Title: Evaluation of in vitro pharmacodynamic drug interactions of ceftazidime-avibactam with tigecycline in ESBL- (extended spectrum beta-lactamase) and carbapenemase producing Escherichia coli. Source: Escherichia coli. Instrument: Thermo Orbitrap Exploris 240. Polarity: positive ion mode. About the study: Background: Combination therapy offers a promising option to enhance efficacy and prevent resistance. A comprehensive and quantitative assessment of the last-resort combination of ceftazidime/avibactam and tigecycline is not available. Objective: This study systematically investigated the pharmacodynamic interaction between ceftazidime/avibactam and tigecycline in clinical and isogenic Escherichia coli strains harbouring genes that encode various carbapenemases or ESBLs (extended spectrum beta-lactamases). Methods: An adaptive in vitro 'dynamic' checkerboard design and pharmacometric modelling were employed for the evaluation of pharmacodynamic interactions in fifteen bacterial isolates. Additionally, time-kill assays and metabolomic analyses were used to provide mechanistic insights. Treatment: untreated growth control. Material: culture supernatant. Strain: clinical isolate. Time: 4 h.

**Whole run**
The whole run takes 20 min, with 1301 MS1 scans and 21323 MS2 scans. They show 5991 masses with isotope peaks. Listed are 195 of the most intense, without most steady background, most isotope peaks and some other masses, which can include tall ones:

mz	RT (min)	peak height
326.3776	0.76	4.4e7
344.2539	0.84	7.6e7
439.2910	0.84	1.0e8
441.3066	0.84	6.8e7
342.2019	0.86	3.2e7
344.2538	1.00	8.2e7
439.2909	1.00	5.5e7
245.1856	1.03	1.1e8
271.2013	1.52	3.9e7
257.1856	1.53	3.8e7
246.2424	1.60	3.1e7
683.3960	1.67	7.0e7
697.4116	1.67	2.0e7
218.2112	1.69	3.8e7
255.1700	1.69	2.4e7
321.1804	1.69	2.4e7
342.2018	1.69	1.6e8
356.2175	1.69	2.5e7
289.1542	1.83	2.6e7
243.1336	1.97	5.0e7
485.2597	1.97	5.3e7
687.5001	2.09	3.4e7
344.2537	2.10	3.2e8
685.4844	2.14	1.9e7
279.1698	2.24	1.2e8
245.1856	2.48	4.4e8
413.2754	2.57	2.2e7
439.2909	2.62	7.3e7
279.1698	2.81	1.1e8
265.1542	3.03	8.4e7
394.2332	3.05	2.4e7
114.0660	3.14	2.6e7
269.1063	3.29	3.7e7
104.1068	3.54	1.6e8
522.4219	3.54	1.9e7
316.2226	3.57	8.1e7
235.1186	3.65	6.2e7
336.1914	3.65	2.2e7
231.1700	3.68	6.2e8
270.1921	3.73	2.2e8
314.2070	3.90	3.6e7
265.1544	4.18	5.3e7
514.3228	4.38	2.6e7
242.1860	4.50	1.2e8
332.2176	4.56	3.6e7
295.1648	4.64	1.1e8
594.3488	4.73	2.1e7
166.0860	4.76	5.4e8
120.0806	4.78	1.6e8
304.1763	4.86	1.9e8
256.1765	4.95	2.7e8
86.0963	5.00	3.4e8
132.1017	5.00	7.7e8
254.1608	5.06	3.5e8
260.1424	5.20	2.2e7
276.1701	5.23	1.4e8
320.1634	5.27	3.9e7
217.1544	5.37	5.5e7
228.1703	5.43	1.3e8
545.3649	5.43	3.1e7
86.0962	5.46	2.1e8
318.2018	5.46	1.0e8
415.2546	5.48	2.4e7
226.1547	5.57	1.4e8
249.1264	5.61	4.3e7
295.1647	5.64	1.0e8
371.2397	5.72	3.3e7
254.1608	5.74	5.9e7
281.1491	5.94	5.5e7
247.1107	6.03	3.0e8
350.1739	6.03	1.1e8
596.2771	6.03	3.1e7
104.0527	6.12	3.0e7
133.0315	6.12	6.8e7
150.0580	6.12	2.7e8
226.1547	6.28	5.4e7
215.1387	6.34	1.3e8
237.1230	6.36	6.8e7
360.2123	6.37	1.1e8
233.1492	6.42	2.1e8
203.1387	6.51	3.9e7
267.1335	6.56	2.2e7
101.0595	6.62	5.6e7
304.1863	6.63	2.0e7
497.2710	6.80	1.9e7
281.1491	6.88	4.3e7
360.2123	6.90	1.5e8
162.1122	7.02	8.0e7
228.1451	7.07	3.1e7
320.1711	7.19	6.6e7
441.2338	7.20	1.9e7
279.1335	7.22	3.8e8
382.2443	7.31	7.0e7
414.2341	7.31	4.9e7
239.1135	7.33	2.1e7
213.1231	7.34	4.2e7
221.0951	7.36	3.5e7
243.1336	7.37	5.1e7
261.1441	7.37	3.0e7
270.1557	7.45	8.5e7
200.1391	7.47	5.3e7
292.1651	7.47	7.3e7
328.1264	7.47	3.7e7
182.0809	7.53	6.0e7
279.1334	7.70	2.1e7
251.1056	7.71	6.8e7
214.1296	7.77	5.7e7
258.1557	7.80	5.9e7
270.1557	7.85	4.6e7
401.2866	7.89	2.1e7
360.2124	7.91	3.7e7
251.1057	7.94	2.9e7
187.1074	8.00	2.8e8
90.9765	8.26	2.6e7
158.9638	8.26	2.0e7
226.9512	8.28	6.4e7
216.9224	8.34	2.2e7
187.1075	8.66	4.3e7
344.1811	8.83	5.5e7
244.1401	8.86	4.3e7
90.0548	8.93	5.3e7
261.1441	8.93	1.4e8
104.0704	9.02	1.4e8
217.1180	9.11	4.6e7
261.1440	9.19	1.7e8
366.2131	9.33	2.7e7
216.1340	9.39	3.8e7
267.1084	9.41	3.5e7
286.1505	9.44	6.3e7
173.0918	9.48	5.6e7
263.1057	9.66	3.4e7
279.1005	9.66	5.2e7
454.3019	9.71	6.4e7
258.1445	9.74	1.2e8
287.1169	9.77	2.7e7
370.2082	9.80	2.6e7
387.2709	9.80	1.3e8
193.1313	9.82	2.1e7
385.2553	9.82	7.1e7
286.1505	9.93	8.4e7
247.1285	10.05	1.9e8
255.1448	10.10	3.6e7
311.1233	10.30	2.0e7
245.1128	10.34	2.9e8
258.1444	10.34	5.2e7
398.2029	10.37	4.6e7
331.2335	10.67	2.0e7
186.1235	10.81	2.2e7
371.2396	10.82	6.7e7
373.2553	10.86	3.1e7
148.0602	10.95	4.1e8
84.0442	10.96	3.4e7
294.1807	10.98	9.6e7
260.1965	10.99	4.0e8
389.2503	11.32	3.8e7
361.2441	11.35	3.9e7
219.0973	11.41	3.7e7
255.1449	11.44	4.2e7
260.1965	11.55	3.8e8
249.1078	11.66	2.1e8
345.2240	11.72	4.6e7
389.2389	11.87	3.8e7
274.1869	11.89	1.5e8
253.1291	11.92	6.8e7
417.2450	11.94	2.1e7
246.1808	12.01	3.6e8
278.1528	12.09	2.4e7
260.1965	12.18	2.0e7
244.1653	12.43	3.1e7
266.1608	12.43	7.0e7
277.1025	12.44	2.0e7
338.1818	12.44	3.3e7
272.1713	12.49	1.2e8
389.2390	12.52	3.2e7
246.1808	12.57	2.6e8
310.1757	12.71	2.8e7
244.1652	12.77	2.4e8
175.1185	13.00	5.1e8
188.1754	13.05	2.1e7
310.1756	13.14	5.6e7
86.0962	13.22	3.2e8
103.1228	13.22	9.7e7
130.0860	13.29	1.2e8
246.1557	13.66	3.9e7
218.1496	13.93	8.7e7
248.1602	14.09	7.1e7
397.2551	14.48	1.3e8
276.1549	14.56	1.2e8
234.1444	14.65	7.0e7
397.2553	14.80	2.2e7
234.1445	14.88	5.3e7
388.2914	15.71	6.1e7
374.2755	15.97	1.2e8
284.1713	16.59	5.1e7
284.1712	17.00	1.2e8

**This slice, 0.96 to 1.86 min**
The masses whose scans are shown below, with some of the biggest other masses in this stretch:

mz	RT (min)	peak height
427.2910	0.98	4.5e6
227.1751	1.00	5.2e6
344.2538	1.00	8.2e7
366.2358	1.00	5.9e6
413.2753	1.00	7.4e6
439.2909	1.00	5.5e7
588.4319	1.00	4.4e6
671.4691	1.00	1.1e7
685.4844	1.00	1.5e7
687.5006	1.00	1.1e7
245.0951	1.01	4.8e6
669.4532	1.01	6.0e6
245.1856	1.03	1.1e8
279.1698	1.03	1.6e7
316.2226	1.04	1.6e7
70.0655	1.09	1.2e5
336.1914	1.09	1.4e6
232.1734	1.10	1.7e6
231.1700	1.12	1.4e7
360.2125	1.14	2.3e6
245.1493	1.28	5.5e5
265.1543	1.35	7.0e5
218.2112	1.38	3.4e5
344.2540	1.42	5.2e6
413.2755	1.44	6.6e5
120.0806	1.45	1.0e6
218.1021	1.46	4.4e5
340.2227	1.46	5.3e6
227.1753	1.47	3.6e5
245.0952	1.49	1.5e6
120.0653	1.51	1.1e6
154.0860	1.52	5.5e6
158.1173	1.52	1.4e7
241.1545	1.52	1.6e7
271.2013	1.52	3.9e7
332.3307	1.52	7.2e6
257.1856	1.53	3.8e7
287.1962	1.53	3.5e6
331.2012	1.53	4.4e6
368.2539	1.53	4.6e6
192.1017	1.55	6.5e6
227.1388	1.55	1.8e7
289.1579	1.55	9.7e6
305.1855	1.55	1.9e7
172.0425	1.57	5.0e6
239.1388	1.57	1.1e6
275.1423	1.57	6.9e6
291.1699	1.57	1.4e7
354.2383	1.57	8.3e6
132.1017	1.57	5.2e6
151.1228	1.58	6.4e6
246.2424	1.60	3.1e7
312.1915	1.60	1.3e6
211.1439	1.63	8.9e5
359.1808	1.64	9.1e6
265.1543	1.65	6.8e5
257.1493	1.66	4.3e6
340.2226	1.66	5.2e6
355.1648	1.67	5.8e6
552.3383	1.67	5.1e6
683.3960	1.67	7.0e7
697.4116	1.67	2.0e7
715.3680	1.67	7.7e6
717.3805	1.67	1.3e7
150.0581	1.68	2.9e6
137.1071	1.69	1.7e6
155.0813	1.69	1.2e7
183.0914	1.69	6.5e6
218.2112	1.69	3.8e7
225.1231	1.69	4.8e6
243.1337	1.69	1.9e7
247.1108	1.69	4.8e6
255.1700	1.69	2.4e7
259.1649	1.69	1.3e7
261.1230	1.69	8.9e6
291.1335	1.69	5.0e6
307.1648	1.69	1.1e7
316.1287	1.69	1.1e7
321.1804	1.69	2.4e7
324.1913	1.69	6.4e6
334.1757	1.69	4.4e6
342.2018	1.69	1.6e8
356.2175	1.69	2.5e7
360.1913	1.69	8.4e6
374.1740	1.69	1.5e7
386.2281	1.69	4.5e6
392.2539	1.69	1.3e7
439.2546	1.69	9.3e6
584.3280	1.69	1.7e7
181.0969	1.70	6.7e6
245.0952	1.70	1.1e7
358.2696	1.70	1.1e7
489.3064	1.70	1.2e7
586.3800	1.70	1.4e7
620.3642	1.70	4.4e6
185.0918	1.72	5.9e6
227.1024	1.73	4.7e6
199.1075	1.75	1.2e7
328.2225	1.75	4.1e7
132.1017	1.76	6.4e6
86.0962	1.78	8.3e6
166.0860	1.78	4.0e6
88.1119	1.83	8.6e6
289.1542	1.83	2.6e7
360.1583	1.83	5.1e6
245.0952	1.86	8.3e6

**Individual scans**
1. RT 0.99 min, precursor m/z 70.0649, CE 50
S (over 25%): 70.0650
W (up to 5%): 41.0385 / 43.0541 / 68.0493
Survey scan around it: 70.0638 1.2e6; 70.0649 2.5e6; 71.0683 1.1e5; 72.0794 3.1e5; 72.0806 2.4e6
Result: Ion formula C4H8N+; adduct and structure open. Estimated probability 0.99.
Peaks: 70.0650: C4H8N+ (precursor); 43.0541: C3H7+ (loss of HCN); 41.0385: C3H5+ (loss of CH3N)

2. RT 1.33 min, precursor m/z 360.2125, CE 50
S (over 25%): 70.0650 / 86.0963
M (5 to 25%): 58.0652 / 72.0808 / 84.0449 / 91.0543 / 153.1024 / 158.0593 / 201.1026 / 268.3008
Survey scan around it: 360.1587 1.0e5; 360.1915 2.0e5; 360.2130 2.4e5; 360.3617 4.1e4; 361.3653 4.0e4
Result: C16H30N3O6+; most likely C16H29N3O6 as [M+H]+. No structure assigned. Estimated probability 0.88. The spectrum may be mixed.
Peaks: 158.0593: C10H8NO+; 153.1024: C8H13N2O+; 91.0543: C7H7+; 86.0963: C5H12N+; 84.0449: C4H6NO+; 72.0808: C4H10N+; 70.0650: C4H8N+; 58.0652: C3H8N+

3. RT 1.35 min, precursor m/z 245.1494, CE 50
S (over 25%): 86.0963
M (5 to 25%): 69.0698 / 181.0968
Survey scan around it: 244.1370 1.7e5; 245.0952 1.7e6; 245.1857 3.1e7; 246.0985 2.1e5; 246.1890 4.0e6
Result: C11H21N2O4+; most likely C11H20N2O4 as [M+H]+. No structure assigned. Estimated probability 0.89. The spectrum may be mixed.
Peaks: 181.0968: C9H13N2O2+; 86.0963: C5H12N+; 69.0698: C5H9+

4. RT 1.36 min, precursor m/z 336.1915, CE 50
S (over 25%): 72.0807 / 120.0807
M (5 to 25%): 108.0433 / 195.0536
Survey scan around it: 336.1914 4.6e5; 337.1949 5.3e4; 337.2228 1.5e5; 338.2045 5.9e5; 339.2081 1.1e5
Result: C17H26N3O4+; most likely C17H25N3O4 as [M+H]+. No structure assigned. Estimated probability 0.76.
Peaks: 120.0807: C8H10N+; 108.0433: C6H6NO+; 72.0807: C4H10N+
Possible structures for C17H25N3O4 [M+H]+ (probability): Phe-Val-Ala, CC(NC(=O)C(NC(=O)C(N)Cc1ccccc1)C(C)C)C(=O)O 0.26; Phe-Ala-Val, CC(NC(=O)C(N)Cc1ccccc1)C(=O)NC(C(=O)O)C(C)C 0.06; Val-Ala-Phe, CC(NC(=O)C(N)C(C)C)C(=O)NC(Cc1ccccc1)C(=O)O 0.05; other 0.63

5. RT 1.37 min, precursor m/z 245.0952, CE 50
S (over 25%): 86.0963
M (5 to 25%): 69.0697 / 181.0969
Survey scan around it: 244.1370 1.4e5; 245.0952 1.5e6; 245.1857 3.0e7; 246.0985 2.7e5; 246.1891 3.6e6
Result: C10H17N2O3S+; most likely C10H16N2O3S as [M+H]+. No structure assigned. Estimated probability 0.76. The spectrum may be mixed.
Peaks: 181.0969: C9H13N2O2+ (loss of CH4OS); 86.0963: C5H12N+; 69.0697: C5H9+
Possible structures for C10H16N2O3S [M+H]+ (probability): Cyclo(L-Pro-OMet), C[S+]([O-])CCC1NC(=O)C2CCCN2C1=O 0.15; other 0.85

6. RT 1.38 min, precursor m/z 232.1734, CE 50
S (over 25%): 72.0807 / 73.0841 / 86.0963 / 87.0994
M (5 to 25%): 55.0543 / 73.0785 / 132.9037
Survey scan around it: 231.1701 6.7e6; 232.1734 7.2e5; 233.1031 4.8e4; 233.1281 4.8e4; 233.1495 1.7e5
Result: [M+H]+ of C11H22N2O3; a weak lead is ValylIsoleucine, CCC(C)C(NC(=O)C(N)C(C)C)C(=O)O or something close to it. What was isolated is the M+1 isotope of that ion. Estimated probability 0.51.

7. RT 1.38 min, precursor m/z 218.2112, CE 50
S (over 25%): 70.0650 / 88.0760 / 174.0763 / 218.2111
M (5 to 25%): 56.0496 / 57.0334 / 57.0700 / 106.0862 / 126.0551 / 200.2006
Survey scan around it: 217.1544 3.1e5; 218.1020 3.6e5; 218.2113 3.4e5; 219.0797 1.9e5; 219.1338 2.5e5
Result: Ion formula C12H28NO2+; adduct and structure open. Estimated probability 1.00. The spectrum may be mixed.
Peaks: 218.2111: C12H28NO2+ (precursor); 200.2006: C12H26NO+ (loss of H2O); 57.0700: C4H9+; 57.0334: C3H5O+

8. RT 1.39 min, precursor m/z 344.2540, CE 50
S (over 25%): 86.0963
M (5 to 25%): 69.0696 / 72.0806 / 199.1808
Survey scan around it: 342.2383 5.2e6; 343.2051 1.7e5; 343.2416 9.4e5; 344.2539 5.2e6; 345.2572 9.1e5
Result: C17H34N3O4+; most likely C17H33N3O4 as [M+H]+. No structure assigned. Estimated probability 0.97.
Peaks: 199.1808: C11H23N2O+; 86.0963: C5H12N+; 72.0806: C4H10N+; 69.0696: C5H9+
Possible structures for C17H33N3O4 [M+H]+ (probability): Ile-Ile-Val, CCC(C)C(N)C(=O)NC(C(=O)NC(C(=O)O)C(C)C)C(C)CC 0.18; Leu-Ile-Val, CCC(C)C(NC(=O)C(N)CC(C)C)C(=O)NC(C(=O)O)C(C)C 0.07; Ile-Leu-Val, CCC(C)C(N)C(=O)NC(CC(C)C)C(=O)NC(C(=O)O)C(C)C 0.07; Leu-Leu-Val, CC(C)CC(N)C(=O)NC(CC(C)C)C(=O)NC(C(=O)O)C(C)C 0.05; other 0.63

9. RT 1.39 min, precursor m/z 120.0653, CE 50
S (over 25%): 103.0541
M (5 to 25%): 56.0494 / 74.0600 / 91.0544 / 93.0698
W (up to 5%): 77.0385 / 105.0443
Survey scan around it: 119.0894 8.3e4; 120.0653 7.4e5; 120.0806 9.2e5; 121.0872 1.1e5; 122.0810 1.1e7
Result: Ion formula C4H10NO3+; adduct and structure open. The spectrum may be mixed.

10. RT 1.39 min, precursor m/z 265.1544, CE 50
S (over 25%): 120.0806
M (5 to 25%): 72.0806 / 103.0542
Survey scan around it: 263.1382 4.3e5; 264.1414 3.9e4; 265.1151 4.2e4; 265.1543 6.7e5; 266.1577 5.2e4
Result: [M+H]+ of C14H20N2O3; probably Phenylalanylvaline, CC(C)C(NC(=O)C(N)Cc1ccccc1)C(=O)O or a near isomer. Estimated probability 0.79.
Peaks: 120.0806: C8H10N+; 103.0542: C8H7+; 72.0806: C4H10N+

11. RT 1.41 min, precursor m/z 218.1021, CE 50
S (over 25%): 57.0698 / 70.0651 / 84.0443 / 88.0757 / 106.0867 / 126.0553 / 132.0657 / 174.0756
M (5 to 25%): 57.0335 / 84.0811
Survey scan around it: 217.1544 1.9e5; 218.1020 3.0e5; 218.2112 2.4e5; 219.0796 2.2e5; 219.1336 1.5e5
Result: Tentative composition C9H16NO5+. Estimated probability 0.81.
Peaks: 174.0756: C7H12NO4+ (loss of C2H4O); 132.0657: C5H10NO3+ (loss of C4H6O2); 126.0553: C6H8NO2+ (loss of C3H8O3); 106.0867: C4H12NO2+; 88.0757: C4H10NO+; 84.0811: C5H10N+; 84.0443: C4H6NO+; 70.0651: C4H8N+; 57.0698: C4H9+; 57.0335: C3H5O+

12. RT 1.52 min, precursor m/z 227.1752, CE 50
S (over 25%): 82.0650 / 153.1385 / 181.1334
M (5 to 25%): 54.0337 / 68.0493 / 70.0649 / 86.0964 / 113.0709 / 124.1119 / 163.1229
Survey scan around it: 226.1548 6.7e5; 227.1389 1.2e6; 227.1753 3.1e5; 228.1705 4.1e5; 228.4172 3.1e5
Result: C12H23N2O2+; most likely C12H22N2O2 as [M+H]+. No structure assigned. Estimated probability 0.77. The spectrum may be mixed.
Peaks: 181.1334: C10H17N2O+ (loss of C2H6O); 163.1229: C10H15N2+; 153.1385: C9H17N2+ (loss of C3H6O2); 124.1119: C8H14N+; 113.0709: C5H9N2O+; 86.0964: C5H12N+; 82.0650: C5H8N+; 70.0649: C4H8N+; 68.0493: C4H6N+; 54.0337: C3H4N+

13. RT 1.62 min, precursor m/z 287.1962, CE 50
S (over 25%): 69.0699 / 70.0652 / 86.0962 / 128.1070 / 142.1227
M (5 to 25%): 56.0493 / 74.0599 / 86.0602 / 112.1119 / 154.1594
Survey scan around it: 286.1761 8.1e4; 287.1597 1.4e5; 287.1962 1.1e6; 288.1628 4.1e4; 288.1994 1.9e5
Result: Ion formula C14H27N2O4+; adduct and structure open. Estimated probability 0.95.
Peaks: 154.1594: C10H20N+; 142.1227: C8H16NO+; 128.1070: C7H14NO+; 112.1119: C7H14N+; 86.0962: C5H12N+; 86.0602: C4H8NO+; 74.0599: C3H8NO+; 70.0652: C4H8N+; 69.0699: C5H9+; 56.0493: C3H6N+

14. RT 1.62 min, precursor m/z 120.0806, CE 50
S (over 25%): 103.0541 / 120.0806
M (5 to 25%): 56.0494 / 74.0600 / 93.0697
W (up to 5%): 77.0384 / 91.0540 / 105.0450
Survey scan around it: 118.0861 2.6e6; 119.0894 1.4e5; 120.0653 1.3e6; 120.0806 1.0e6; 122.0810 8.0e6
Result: Ion formula C8H10N+; adduct and structure open. Possibly formed in the source. Estimated probability 1.00.
Peaks: 120.0806: C8H10N+ (precursor); 103.0541: C8H7+ (loss of NH3); 93.0697: C7H9+ (loss of HCN); 91.0540: C7H7+ (loss of CH3N); 77.0384: C6H5+ (loss of C2H5N); 56.0494: C3H6N+ (loss of C5H4)

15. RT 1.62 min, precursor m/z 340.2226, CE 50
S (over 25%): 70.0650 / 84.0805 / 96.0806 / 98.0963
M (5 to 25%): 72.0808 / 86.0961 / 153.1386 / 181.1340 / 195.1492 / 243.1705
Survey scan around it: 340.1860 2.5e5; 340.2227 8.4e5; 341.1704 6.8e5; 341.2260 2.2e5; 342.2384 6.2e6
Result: C17H30N3O4+; most likely C17H29N3O4 as [M+H]+. No structure assigned. Estimated probability 0.87.
Peaks: 243.1705: C12H23N2O3+ (loss of C5H7NO); 195.1492: C11H19N2O+; 181.1340: C10H17N2O+; 153.1386: C9H17N2+; 98.0963: C6H12N+; 96.0806: C6H10N+; 86.0961: C5H12N+; 84.0805: C5H10N+; 72.0808: C4H10N+; 70.0650: C4H8N+

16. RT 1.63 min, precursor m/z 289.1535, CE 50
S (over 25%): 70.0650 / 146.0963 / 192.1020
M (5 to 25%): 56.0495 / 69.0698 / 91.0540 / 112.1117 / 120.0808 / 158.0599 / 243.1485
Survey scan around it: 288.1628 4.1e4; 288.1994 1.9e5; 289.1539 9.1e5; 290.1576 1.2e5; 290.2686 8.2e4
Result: C16H21N2O3+; most likely C16H20N2O3 as [M+H]+. No structure assigned. Estimated probability 0.92.
Peaks: 243.1485: C15H19N2O+ (loss of CH2O2); 192.1020: C11H14NO2+ (loss of C5H7NO); 158.0599: C10H8NO+; 146.0963: C10H12N+; 120.0808: C8H10N+; 112.1117: C7H14N+; 91.0540: C7H7+; 70.0650: C4H8N+; 69.0698: C5H9+; 56.0495: C3H6N+

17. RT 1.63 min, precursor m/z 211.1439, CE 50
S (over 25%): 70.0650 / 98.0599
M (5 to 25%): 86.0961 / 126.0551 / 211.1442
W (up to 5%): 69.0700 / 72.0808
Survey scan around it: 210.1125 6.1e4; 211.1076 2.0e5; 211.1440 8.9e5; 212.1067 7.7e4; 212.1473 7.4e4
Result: Ion formula C11H19N2O2+; adduct and structure open. Estimated probability 1.00. Likely class: Carboxylic acids and derivatives.
Peaks: 211.1442: C11H19N2O2+ (precursor); 126.0551: C6H8NO2+ (loss of C5H11N); 98.0599: C5H8NO+; 86.0961: C5H12N+; 72.0808: C4H10N+; 70.0650: C4H8N+; 69.0700: C5H9+

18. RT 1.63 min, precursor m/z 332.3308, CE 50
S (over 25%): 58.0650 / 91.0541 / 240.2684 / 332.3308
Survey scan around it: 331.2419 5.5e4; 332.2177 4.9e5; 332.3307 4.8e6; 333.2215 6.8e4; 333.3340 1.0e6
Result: Benzyl-dimethyl-tetradecylammonium, CCCCCCCCCCCCCC[N+](C)(C)Cc1ccccc1 or a close isomer (C23H42N, [M]+). Estimated probability 0.96.
Peaks: 332.3308: C23H42N+ (precursor); 240.2684: C16H34N+ (loss of C7H8); 91.0541: C7H7+; 58.0650: C3H8N+

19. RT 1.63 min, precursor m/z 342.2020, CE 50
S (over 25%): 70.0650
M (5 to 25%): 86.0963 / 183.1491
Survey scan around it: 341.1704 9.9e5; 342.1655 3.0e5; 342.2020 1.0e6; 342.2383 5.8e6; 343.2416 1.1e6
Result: C16H28N3O5+; most likely C16H27N3O5 as [M+H]+. No structure assigned. Estimated probability 0.98.
Peaks: 183.1491: C10H19N2O+; 86.0963: C5H12N+; 70.0650: C4H8N+

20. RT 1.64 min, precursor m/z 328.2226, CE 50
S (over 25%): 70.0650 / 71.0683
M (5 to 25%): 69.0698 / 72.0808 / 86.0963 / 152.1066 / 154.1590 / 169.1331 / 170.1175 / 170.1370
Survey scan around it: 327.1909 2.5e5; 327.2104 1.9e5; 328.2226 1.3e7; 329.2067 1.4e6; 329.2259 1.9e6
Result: C16H30N3O4+; most likely C16H29N3O4 as [M+H]+. No structure assigned. Estimated probability 0.98. Likely class: Carboxylic acids and derivatives.
Peaks: 170.1175: C9H16NO2+; 169.1331: C9H17N2O+; 154.1590: C10H20N+; 152.1066: C9H14NO+; 86.0963: C5H12N+; 72.0808: C4H10N+; 70.0650: C4H8N+; 69.0698: C5H9+

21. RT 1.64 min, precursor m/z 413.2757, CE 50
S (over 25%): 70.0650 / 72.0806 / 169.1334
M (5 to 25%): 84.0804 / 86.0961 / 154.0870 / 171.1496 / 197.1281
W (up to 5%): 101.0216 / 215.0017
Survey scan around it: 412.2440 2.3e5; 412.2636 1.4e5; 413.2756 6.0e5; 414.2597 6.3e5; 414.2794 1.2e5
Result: C20H37N4O5+; most likely C20H36N4O5 as [M+H]+. No structure assigned. Estimated probability 0.99. Likely class: Polypeptides.
Peaks: 197.1281: C10H17N2O2+; 171.1496: C9H19N2O+; 169.1334: C9H17N2O+; 154.0870: C8H12NO2+; 86.0961: C5H12N+; 84.0804: C5H10N+; 72.0806: C4H10N+; 70.0650: C4H8N+
Possible structures for C20H36N4O5 [M+H]+ (probability): CC(C)C(NC(=O)C(NC(=O)C(NC(=O)C1CCCN1)C(C)C)C(C)C)C(=O)O (in silico) 0.20; other 0.80

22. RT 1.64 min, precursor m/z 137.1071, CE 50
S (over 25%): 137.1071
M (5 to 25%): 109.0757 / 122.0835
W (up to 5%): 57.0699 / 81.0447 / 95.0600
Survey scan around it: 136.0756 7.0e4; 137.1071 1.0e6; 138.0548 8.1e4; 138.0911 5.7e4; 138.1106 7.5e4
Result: Ion formula C8H13N2+; adduct and structure open. Estimated probability 1.00.
Peaks: 137.1071: C8H13N2+ (precursor); 122.0835: C7H10N2+•; 109.0757: C6H9N2+ (loss of C2H4); 95.0600: C5H7N2+ (loss of C3H6); 81.0447: C4H5N2+ (loss of C4H8); 57.0699: C4H9+ (loss of C4H4N2)

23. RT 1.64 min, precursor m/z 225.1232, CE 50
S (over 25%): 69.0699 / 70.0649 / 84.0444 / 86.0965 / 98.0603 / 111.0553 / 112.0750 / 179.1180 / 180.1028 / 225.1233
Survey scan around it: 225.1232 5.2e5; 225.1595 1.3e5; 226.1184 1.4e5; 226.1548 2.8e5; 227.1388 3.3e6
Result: Ion formula C11H17N2O3+; adduct and structure open. Estimated probability 0.99.
Peaks: 225.1233: C11H17N2O3+ (precursor); 179.1180: C10H15N2O+ (loss of CH2O2); 112.0750: C6H10NO+; 111.0553: C5H7N2O+; 98.0603: C5H8NO+; 86.0965: C5H12N+; 84.0444: C4H6NO+; 70.0649: C4H8N+; 69.0699: C5H9+

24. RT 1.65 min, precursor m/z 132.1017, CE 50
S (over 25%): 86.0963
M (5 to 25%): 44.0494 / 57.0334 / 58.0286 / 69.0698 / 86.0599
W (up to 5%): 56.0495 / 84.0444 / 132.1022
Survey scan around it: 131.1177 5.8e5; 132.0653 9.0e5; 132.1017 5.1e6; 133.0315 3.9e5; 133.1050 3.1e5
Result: Tentative: Leucine (C6H13NO2, [M+H]+), C(C(C)C)C(N)C(=O)O, or a close isomer. The isomer Norleucine (CCCCC(N)C(=O)O) fits about as well.
Peaks: 132.1022: C6H14NO2+ (precursor); 86.0963: C5H12N+ (loss of CH2O2); 69.0698: C5H9+ (loss of CH5NO2); 44.0494: C2H6N+ (loss of C4H8O2)

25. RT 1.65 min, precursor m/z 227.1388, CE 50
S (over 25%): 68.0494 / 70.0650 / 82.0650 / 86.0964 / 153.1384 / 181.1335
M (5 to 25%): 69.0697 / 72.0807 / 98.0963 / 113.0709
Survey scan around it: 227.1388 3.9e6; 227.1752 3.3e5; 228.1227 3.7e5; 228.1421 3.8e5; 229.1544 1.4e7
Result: C11H19N2O3+; most likely C11H18N2O3 as [M+H]+. No structure assigned. Estimated probability 0.94.
Peaks: 181.1335: C10H17N2O+ (loss of CH2O2); 153.1384: C9H17N2+ (loss of C2H2O3); 113.0709: C5H9N2O+; 98.0963: C6H12N+; 86.0964: C5H12N+; 82.0650: C5H8N+; 72.0807: C4H10N+; 70.0650: C4H8N+; 69.0697: C5H9+; 68.0494: C4H6N+
Possible structures for C11H18N2O3 [M+H]+ (probability): cyclo(L-Leu-L-4-Hyp), CC(C)CC1NC(=O)C2CC(O)CN2C1=O 0.12; CC(C)CC1NC(=O)C2C(O)CCN2C1=O 0.10; CCC(C)C1NC(=O)C2C(O)CCN2C1=O 0.07; CCC(C)C1NC(=O)C2CCC(O)N2C1=O 0.04; Staphyloamide A, CCC(C)C1NC(=O)C2(O)CCCN2C1=O 0.04; other 0.63

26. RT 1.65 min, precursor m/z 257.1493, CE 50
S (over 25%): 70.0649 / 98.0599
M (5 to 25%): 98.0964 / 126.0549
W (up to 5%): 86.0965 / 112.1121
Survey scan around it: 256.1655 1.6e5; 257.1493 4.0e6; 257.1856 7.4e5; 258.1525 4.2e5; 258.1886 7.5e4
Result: Ion formula C12H21N2O4+; adduct and structure open. Estimated probability 0.90.
Peaks: 126.0549: C6H8NO2+; 112.1121: C7H14N+; 98.0964: C6H12N+; 98.0599: C5H8NO+; 86.0965: C5H12N+; 70.0649: C4H8N+

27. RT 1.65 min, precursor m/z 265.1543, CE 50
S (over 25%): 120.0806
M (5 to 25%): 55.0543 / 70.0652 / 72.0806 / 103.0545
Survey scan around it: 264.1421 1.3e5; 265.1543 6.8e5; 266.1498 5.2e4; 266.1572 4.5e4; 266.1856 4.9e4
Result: Ion formula C14H21N2O3+; adduct and structure open. Estimated probability 1.00. Likely class: Carboxylic acids and derivatives. Possibly formed in the source.
Peaks: 120.0806: C8H10N+; 103.0545: C8H7+; 72.0806: C4H10N+; 70.0652: C4H8N+; 55.0543: C4H7+

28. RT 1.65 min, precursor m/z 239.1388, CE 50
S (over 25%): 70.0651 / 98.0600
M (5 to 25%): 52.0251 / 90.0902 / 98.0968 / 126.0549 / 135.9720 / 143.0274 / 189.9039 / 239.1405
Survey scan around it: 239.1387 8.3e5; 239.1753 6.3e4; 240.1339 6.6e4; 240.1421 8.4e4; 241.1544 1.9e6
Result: Ion formula C12H19N2O3+; adduct and structure open. Possibly formed in the source. Estimated probability 0.99.
Peaks: 239.1405: C12H19N2O3+ (precursor); 126.0549: C6H8NO2+; 98.0968: C6H12N+; 98.0600: C5H8NO+; 70.0651: C4H8N+

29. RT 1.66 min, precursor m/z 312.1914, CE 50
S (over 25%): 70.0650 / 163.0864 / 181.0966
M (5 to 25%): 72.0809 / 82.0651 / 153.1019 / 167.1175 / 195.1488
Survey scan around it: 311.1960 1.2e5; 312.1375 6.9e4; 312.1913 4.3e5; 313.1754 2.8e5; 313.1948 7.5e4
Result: C15H26N3O4+; most likely C15H25N3O4 as [M+H]+. No structure assigned. Estimated probability 0.73.
Peaks: 195.1488: C11H19N2O+; 181.0966: C9H13N2O2+; 167.1175: C9H15N2O+; 163.0864: C9H11N2O+; 153.1019: C8H13N2O+; 82.0651: C5H8N+; 72.0809: C4H10N+; 70.0650: C4H8N+

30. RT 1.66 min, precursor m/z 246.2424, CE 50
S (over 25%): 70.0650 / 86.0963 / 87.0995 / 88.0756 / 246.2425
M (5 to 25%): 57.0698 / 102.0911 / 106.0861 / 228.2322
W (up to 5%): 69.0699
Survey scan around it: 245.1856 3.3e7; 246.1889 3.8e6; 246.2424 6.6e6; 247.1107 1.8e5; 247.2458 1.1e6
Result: Ion formula C14H32NO2+; adduct and structure open. Estimated probability 1.00. Likely class: Fatty Acyls.
Peaks: 246.2425: C14H32NO2+ (precursor); 228.2322: C14H30NO+ (loss of H2O); 69.0699: C5H9+; 57.0698: C4H9+

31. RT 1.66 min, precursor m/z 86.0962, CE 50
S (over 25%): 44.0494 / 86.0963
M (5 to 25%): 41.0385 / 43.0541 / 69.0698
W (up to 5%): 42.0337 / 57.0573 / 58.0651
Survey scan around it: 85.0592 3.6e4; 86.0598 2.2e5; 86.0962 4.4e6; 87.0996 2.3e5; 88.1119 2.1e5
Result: Ion formula C5H12N+; adduct and structure open. Possibly formed in the source. Estimated probability 1.00.
Peaks: 86.0963: C5H12N+ (precursor); 69.0698: C5H9+ (loss of NH3); 58.0651: C3H8N+ (loss of C2H4); 44.0494: C2H6N+ (loss of C3H6); 43.0541: C3H7+ (loss of C2H5N); 42.0337: C2H4N+ (loss of C3H8); 41.0385: C3H5+ (loss of C2H7N)

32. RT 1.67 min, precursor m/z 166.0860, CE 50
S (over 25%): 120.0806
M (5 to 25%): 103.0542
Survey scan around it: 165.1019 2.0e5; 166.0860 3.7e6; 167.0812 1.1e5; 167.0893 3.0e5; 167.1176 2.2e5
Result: Neutral formula C9H11NO2 ([M+H]+); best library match Phenylalanine, SMILES NC(Cc1ccccc1)C(=O)O. No standard was run, so an isomer is possible.
Peaks: 120.0806: C8H10N+ (loss of CH2O2); 103.0542: C8H7+ (loss of CH5NO2)

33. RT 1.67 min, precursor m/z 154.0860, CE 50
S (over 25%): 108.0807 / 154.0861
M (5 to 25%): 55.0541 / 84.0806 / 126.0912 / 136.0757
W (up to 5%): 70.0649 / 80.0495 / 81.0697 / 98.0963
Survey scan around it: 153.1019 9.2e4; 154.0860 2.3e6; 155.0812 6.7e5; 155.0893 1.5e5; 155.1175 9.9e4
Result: Ion formula C8H12NO2+; adduct and structure open. Estimated probability 1.00.
Peaks: 154.0861: C8H12NO2+ (precursor); 136.0757: C8H10NO+ (loss of H2O); 126.0912: C7H12NO+ (loss of CO); 108.0807: C7H10N+ (loss of CH2O2); 98.0963: C6H12N+ (loss of C2O2); 84.0806: C5H10N+ (loss of C3H2O2); 81.0697: C6H9+ (loss of C2H3NO2); 80.0495: C5H6N+ (loss of C3H6O2); 70.0649: C4H8N+ (loss of C4H4O2); 55.0541: C4H7+ (loss of C4H5NO2)
Possible structures for C8H11NO2 [M+H]+ (probability): 3-pyrrolidin-1-yl-2H-furan-5-one, O=C1C=C(N2CCCC2)CO1 0.13; other 0.87

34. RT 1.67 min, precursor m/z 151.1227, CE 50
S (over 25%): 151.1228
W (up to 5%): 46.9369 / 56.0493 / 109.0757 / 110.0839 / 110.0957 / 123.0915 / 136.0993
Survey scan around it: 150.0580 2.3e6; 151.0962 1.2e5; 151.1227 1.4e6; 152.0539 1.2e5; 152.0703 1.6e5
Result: Ion formula C9H15N2+; adduct and structure open. Estimated probability 0.99.
Peaks: 151.1228: C9H15N2+ (precursor); 136.0993: C8H12N2+•; 123.0915: C7H11N2+ (loss of C2H4); 110.0957: C7H12N+ (loss of C2H3N); 109.0757: C6H9N2+ (loss of C3H6); 56.0493: C3H6N+ (loss of C6H9N)

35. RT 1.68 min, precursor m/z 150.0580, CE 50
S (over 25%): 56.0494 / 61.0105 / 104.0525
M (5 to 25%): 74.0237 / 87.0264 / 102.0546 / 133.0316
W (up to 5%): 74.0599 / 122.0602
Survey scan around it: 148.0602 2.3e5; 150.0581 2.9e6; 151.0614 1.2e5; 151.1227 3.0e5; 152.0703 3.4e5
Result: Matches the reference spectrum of Methionine. Formula C5H11NO2S, ion [M+H]+, structure CSCCC(N)C(=O)O. A positional isomer or stereoisomer could give the same spectrum.
Peaks: 133.0316: C5H9O2S+ (loss of NH3); 104.0525: C4H10NS+ (loss of CH2O2); 102.0546: C4H8NO2+ (loss of CH4S); 87.0264: C4H7S+ (loss of CH5NO2); 74.0599: C3H8NO+ (loss of C2H4OS); 74.0237: C2H4NO2+ (loss of C3H8S); 61.0105: C2H5S+ (loss of C3H7NO2); 56.0494: C3H6N+ (loss of C2H6O2S)

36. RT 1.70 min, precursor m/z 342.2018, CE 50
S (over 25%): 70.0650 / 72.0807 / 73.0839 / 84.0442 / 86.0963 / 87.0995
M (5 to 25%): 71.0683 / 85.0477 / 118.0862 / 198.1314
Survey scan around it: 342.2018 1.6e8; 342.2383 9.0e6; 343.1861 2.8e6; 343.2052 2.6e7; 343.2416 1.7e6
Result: Ion formula C16H28N3O5+; adduct and structure open. Estimated probability 0.94.
Peaks: 118.0862: C5H12NO2+; 86.0963: C5H12N+; 84.0442: C4H6NO+; 72.0807: C4H10N+; 70.0650: C4H8N+

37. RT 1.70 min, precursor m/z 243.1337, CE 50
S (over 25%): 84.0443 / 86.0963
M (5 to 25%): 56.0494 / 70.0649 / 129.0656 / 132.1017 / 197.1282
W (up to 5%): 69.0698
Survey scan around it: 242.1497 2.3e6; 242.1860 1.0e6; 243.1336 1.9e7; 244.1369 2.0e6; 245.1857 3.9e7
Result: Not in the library, but it fragments like Pro-ile (CCC(C)C(NC(=O)C1CCCN1)C(=O)O) offset by +13.9793 = +O -H2. Ion C11H19N2O4+, neutral C11H18N2O4. Probably CH2 oxidized to a carbonyl; the site is not known. Treat the relationship as a lead only.
Peaks: 197.1282: C10H17N2O2+ (loss of CH2O2); 132.1017: C6H14NO2+; 86.0963: C5H12N+; 84.0443: C4H6NO+; 70.0649: C4H8N+; 69.0698: C5H9+

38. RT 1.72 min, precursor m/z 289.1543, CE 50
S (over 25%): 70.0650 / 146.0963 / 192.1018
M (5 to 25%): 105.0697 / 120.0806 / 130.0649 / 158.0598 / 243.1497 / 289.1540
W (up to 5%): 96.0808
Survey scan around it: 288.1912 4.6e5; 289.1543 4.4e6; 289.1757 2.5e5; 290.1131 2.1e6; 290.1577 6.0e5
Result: C16H21N2O3+; most likely C16H20N2O3 as [M+H]+. No structure assigned. Estimated probability 0.94.
Peaks: 289.1540: C16H21N2O3+ (precursor); 243.1497: C15H19N2O+ (loss of CH2O2); 192.1018: C11H14NO2+ (loss of C5H7NO); 158.0598: C10H8NO+; 146.0963: C10H12N+; 130.0649: C9H8N+; 120.0806: C8H10N+; 105.0697: C8H9+; 96.0808: C6H10N+; 70.0650: C4H8N+

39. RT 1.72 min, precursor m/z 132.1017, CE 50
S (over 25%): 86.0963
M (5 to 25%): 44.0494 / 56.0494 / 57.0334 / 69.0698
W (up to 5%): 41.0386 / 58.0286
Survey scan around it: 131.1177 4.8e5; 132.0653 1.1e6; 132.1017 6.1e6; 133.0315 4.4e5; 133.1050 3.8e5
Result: Level 3: C6H13NO2 | [M+H]+ | Leucine or isomer | CC(C)CC(N)C(=O)O The spectrum does not separate it from Norleucine (CCCCC(N)C(=O)O).
Peaks: 86.0963: C5H12N+ (loss of CH2O2); 69.0698: C5H9+ (loss of CH5NO2); 44.0494: C2H6N+ (loss of C4H8O2); 41.0386: C3H5+ (loss of C3H9NO2)

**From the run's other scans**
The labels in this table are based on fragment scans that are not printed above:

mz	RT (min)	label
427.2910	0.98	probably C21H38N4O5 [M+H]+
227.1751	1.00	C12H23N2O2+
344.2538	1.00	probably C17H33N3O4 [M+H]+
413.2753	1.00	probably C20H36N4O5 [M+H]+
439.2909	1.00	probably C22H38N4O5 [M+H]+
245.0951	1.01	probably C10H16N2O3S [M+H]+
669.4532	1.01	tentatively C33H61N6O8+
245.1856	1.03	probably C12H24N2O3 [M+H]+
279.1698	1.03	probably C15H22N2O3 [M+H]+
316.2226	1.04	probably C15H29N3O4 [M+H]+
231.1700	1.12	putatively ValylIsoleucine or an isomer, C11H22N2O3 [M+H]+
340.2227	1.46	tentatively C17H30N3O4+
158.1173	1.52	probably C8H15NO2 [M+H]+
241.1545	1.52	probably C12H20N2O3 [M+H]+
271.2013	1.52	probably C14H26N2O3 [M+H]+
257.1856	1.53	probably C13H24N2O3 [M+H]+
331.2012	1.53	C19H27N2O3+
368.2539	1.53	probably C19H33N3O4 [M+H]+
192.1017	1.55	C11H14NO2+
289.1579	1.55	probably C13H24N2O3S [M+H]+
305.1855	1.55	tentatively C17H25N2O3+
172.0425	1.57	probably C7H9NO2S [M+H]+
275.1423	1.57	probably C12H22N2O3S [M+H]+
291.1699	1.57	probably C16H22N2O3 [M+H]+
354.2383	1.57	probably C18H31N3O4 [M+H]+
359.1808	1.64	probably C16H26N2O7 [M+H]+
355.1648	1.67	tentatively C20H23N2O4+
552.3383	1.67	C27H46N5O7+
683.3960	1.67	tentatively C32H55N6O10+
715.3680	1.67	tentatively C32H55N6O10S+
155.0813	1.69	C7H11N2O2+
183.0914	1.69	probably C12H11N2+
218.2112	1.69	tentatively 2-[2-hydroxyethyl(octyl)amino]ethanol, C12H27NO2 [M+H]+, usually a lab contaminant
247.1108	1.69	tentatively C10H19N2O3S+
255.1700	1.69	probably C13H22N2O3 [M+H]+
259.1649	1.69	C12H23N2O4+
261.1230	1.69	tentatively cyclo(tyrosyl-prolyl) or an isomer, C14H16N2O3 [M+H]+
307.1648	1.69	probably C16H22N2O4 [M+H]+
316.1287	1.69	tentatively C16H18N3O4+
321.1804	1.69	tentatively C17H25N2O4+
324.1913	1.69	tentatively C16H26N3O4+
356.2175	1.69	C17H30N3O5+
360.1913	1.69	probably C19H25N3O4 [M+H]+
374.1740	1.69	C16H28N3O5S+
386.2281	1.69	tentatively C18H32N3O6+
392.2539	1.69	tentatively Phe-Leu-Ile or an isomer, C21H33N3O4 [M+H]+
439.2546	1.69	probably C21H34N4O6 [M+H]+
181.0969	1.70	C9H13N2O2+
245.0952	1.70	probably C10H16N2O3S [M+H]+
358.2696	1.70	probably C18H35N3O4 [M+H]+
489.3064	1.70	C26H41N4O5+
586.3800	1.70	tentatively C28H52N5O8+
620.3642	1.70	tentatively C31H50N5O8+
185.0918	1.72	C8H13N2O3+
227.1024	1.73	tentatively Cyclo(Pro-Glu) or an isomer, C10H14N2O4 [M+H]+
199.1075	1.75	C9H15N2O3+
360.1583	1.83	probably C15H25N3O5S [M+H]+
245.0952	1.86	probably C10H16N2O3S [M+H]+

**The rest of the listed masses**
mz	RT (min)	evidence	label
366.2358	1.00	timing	probably [M+Na]+ of the molecule that gives 344.2538 (C17H33N3O4)
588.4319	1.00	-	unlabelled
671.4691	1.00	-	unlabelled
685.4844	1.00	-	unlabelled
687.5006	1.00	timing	probably [2M+H]+ of the molecule that gives 344.2538 (C17H33N3O4)
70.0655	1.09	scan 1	C4H8N+
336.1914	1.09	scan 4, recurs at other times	probably C17H25N3O4 [M+H]+ (perhaps background, or a peak's tail)
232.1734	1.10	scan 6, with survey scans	probably an isotope peak of 231.1700
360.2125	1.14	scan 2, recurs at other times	probably C16H29N3O6 [M+H]+ (the spectrum may be mixed) (perhaps background, or a peak's tail)
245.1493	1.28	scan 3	probably C11H20N2O4 [M+H]+ (the spectrum may be mixed)
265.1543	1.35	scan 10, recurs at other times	likely Phenylalanylvaline or an isomer, C14H20N2O3 [M+H]+ (perhaps background, or a peak's tail)
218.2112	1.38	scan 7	C12H28NO2+ (the spectrum may be mixed)
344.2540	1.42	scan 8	probably C17H33N3O4 [M+H]+
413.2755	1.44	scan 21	probably C20H36N4O5 [M+H]+
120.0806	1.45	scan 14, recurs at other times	C8H10N+ (perhaps background, or a peak's tail)
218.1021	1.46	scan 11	tentatively C9H16NO5+
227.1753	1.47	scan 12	probably C12H22N2O2 [M+H]+ (the spectrum may be mixed)
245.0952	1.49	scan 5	probably C10H16N2O3S [M+H]+ (the spectrum may be mixed)
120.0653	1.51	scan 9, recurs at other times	probably C4H10NO3+ (the spectrum may be mixed) (perhaps background, or a peak's tail)
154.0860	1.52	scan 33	C8H12NO2+
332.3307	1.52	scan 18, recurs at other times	Benzyl-dimethyl-tetradecylammonium or an isomer, C23H42N [M]+, usually a lab contaminant (perhaps background, or a peak's tail)
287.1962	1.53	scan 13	C14H27N2O4+
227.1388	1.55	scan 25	probably C11H18N2O3 [M+H]+
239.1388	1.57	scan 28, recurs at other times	C12H19N2O3+ (perhaps background, or a peak's tail)
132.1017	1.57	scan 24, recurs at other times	tentatively Leucine or an isomer, C6H13NO2 [M+H]+ (perhaps background, or a peak's tail)
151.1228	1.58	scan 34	C9H15N2+
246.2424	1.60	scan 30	C14H32NO2+
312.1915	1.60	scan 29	probably C15H25N3O4 [M+H]+
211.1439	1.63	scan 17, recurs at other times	C11H19N2O2+ (perhaps background, or a peak's tail)
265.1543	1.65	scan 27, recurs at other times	C14H21N2O3+ (perhaps background, or a peak's tail)
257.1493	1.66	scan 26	C12H21N2O4+
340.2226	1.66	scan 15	probably C17H29N3O4 [M+H]+
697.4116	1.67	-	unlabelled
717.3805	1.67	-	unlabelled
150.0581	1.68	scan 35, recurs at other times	putatively Methionine, C5H11NO2S [M+H]+ (perhaps background, or a peak's tail)
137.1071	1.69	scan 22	C8H13N2+
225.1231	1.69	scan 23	C11H17N2O3+
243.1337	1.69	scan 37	C11H19N2O4+
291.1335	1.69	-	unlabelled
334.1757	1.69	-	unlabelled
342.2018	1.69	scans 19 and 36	probably C16H27N3O5 [M+H]+
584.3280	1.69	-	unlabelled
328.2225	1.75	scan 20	probably C16H29N3O4 [M+H]+
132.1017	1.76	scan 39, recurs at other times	tentatively Leucine or an isomer, C6H13NO2 [M+H]+ (perhaps background, or a peak's tail)
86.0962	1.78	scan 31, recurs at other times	C5H12N+ (perhaps background, or a peak's tail)
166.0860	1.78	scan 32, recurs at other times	putatively Phenylalanine, C9H11NO2 [M+H]+ (perhaps background, or a peak's tail)
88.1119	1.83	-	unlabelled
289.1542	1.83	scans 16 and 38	probably C16H20N2O3 [M+H]+

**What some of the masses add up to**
- At 1.00 min, 3 masses probably come from one molecule, C17H33N3O4: 344.2538 [M+H]+, 366.2358 [M+Na]+ and 687.5006 [2M+H]+.